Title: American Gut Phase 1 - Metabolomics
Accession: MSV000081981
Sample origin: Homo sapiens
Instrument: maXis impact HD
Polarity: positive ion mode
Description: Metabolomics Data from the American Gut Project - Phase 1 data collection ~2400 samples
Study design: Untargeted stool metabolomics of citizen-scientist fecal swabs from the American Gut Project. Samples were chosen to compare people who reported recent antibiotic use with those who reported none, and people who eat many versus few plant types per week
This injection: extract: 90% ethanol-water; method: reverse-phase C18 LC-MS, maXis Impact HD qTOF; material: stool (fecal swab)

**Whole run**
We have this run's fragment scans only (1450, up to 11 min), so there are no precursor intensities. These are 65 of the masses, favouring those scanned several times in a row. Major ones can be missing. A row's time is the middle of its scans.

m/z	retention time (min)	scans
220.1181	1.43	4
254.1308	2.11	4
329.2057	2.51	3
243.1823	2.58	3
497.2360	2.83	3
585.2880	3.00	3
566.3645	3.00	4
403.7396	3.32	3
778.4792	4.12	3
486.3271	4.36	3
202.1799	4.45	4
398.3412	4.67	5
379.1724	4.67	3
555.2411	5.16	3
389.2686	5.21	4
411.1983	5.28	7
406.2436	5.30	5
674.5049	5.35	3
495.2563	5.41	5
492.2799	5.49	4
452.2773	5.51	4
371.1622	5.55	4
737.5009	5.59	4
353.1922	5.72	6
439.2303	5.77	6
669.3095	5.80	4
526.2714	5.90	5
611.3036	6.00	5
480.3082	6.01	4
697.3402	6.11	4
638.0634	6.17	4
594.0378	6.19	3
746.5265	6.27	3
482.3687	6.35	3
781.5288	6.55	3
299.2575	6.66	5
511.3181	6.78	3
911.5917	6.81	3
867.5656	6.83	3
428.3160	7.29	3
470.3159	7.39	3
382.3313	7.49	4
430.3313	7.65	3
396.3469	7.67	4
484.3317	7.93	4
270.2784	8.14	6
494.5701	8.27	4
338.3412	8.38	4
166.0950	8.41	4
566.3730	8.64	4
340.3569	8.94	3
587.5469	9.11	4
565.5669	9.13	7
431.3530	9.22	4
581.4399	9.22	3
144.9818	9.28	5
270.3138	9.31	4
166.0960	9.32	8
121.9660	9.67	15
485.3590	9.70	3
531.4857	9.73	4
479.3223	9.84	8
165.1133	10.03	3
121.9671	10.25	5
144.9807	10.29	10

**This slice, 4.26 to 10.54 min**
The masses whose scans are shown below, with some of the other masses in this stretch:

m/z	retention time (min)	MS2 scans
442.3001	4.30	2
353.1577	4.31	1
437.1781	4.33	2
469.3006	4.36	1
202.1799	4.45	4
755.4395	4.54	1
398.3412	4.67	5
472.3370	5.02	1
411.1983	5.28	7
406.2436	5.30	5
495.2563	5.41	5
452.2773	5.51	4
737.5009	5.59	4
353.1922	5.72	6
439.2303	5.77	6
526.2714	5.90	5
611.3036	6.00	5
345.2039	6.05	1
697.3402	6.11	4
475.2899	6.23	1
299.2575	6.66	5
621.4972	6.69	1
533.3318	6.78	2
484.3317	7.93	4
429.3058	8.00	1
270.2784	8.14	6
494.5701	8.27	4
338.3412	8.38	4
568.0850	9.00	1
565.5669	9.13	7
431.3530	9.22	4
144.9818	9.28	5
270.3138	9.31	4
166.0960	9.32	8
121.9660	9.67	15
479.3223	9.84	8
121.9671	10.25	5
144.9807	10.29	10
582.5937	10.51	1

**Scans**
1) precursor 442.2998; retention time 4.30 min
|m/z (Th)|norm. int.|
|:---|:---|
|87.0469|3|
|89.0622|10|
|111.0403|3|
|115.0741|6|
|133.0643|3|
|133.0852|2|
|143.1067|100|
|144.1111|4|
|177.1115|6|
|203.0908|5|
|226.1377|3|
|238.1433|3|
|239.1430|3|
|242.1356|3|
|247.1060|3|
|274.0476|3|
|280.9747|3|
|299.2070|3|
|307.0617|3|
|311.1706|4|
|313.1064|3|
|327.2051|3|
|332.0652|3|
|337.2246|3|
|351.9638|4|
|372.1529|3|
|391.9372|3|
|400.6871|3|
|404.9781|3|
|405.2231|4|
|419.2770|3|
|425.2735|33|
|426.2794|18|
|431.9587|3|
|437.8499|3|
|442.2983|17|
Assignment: Precursor loses NH3 to 425.2735. Candidate ion formulas, none certain: C20H44NO9+, score 0.69. If right, neutral C20H40O9, [M+NH4]+. If C20H44NO9+: assigned product ions: 425.2735 C20H41O9+, 311.1706 C13H27O8+, 203.0908 C9H15O5+, 177.1115 C8H17O4+, 143.1067 C8H15O2+. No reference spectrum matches.

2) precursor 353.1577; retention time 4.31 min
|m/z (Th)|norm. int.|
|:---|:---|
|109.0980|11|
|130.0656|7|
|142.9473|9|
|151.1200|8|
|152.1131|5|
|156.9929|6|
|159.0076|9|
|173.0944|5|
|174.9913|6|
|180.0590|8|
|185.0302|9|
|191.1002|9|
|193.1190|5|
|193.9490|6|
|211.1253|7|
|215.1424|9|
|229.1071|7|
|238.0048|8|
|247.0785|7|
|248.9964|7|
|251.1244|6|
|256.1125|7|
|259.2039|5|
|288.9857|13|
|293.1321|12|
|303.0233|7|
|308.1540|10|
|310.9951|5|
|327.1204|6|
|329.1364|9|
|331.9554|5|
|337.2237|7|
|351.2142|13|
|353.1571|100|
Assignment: Ion formula probably C16H26NaO7+. This scan alone may not settle the call.

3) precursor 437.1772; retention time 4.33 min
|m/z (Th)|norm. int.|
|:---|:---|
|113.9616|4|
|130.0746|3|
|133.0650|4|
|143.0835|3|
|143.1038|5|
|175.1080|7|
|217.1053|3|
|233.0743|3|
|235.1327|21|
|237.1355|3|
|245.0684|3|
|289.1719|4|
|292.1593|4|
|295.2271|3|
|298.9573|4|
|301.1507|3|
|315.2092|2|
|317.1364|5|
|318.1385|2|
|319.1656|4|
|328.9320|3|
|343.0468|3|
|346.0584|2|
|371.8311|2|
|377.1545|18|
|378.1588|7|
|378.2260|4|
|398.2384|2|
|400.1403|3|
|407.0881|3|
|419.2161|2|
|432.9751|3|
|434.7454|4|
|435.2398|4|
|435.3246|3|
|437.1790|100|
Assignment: Ion formula probably C20H30NaO9+. This scan alone may not settle the call.

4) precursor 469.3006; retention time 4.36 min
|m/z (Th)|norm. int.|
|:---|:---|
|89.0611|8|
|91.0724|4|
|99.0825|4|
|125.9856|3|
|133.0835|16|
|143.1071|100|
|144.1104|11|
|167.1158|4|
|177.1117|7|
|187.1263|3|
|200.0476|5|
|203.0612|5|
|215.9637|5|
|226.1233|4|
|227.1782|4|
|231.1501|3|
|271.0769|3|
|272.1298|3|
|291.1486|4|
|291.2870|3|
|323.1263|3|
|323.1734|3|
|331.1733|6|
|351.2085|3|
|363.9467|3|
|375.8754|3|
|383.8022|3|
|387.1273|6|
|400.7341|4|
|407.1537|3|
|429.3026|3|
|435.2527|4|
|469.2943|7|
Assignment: Composition C22H45O10+; not identified further. This scan alone may not settle the call. Confidence 0.91.
Peak formulas, by exact mass:
143.1071 C8H15O2+
177.1117 C8H17O4+

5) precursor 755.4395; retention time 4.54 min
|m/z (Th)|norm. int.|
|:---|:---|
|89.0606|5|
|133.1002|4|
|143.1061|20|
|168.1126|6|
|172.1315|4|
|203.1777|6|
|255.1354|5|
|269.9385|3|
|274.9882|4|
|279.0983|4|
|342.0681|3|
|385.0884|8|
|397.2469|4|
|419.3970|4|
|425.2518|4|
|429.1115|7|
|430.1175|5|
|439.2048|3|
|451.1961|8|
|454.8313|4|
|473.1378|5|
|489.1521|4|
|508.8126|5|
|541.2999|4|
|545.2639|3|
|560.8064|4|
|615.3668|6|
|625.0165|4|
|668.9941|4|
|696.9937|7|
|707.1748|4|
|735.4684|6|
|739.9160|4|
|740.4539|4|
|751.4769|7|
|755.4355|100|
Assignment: Small ions: 168.1126 C8H14N3O+, 89.0606 C4H9O2+. No formula scored well. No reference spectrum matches.

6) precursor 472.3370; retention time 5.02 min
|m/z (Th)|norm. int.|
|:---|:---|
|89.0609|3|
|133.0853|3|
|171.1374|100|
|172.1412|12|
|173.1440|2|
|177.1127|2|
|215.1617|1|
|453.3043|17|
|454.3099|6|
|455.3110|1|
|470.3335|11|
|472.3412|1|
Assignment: Candidate ion formulas, none certain: C24H46N3O6+, score 0.27. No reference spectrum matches.

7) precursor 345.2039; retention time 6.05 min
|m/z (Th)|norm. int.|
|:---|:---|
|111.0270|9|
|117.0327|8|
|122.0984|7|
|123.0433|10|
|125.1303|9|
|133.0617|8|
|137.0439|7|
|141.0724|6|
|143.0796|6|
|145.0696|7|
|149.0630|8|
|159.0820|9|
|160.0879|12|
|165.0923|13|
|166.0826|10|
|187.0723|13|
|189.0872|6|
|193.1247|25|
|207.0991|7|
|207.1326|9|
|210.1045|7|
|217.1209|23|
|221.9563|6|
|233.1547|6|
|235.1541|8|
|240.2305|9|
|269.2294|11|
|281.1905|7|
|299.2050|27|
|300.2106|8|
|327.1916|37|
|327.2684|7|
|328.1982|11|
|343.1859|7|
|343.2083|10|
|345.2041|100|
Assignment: Composition C21H29O4+; not identified further. This scan alone may not settle the call.

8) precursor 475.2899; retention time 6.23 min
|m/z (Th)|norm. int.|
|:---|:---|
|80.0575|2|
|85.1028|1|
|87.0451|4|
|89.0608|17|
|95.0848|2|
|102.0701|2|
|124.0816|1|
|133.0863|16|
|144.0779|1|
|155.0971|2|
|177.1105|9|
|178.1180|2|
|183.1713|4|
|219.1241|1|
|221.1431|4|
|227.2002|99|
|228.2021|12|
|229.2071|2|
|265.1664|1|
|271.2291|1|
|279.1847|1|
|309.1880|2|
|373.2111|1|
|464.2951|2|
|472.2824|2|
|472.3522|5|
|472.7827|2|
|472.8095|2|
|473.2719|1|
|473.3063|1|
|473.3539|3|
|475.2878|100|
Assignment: Small ions: 133.0863 C6H13O3+, 89.0608 C4H9O2+. No formula scored well. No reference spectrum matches.

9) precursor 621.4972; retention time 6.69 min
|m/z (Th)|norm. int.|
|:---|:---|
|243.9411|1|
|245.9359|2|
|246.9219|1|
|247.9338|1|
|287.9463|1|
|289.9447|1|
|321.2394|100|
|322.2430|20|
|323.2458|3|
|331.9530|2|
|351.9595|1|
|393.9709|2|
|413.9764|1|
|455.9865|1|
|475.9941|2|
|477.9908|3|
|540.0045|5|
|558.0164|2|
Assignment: Ion formula probably C36H68NaO6+. The selected precursor is its M+2 isotope peak. Confidence 0.55.

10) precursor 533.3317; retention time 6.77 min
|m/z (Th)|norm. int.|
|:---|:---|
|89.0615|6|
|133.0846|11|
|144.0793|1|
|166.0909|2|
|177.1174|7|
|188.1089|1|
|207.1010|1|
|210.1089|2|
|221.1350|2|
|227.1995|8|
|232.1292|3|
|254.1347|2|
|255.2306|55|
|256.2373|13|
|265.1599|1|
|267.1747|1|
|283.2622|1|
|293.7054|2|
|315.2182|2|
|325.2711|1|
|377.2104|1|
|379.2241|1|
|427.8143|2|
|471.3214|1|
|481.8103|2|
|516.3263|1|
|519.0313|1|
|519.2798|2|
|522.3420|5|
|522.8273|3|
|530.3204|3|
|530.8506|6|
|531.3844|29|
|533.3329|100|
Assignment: Ion formula probably C27H49O10+. The call may need more than this one scan.

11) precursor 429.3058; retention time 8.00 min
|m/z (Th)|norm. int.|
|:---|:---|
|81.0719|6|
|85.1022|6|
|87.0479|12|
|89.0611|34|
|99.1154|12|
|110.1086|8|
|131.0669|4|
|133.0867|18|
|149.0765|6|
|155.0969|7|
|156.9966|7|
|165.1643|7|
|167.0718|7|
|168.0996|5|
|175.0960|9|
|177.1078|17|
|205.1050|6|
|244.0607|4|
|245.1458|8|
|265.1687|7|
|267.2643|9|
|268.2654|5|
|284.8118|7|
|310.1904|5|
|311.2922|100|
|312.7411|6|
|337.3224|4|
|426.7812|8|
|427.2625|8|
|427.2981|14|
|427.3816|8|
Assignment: Small ions: 165.1643 C12H21+, 133.0867 C6H13O3+, 85.1022 C6H13+. No formula scored well. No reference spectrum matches.

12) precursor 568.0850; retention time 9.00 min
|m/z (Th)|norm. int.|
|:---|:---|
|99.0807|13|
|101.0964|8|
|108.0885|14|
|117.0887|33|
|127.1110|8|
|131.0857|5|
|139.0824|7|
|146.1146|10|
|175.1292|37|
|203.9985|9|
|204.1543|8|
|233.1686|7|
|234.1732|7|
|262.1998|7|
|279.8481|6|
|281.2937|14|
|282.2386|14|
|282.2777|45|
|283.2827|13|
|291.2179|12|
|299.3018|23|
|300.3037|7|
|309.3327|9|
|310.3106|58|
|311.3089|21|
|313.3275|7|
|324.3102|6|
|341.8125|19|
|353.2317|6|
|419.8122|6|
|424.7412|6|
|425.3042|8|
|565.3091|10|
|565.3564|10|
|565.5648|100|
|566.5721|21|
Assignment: Small ions: 131.0857 C10H11+, 101.0964 C6H13O+. No formula scored well. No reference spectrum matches.

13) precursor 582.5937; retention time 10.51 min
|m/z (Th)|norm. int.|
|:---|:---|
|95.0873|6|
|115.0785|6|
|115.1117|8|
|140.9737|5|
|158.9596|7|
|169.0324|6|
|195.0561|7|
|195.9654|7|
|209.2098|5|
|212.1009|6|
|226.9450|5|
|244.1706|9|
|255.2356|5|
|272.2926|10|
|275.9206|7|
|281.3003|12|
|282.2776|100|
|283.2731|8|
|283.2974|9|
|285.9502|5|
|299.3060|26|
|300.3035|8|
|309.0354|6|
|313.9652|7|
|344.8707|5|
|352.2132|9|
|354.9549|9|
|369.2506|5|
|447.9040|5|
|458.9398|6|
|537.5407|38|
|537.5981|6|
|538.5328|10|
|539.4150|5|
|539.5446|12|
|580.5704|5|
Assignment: Ion formula probably C36H76N3O2+. This scan alone may not settle the call.

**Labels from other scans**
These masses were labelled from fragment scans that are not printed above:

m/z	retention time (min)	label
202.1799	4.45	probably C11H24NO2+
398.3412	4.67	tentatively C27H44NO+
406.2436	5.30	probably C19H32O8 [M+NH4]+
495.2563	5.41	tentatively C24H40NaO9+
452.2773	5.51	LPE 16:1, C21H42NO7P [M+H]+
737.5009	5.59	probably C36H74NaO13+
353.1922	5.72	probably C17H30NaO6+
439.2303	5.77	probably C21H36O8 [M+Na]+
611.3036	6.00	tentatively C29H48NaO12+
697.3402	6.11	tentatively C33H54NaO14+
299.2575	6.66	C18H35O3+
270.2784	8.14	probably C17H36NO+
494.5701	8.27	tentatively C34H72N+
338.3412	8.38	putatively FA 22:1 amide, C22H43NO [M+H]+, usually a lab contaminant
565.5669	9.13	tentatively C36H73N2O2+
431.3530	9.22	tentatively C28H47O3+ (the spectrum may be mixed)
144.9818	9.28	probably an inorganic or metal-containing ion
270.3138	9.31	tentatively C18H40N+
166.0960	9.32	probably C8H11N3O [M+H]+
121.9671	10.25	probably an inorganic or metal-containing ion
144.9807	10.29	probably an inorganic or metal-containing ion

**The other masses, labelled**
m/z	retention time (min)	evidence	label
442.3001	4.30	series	likely a PEG-type polymer or detergent, in a series 44.026 Da apart in neutral mass
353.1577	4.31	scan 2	tentatively C16H26NaO7+
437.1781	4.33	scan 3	tentatively C20H30NaO9+
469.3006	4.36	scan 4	probably C22H45O10+, in a PEG-type series, so probably a contaminant
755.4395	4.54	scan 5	unknown
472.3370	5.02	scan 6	unknown
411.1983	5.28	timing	probably [M+Na]+ of the molecule that gives 406.2436 (C19H32O8)
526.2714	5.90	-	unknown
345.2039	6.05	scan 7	probably C21H29O4+
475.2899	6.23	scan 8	unknown
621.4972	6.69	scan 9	perhaps an isotope peak of C36H68NaO6+
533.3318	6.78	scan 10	tentatively C27H49O10+, in a PEG-type series, so probably a contaminant
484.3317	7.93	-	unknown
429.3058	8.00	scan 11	unknown
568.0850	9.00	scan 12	unknown
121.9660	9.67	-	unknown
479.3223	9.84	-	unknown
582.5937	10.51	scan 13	tentatively C36H76N3O2+

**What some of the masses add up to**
- At 5.30 min, 2 masses probably come from one molecule, C19H32O8: 406.2436 [M+NH4]+ and 411.1983 [M+Na]+.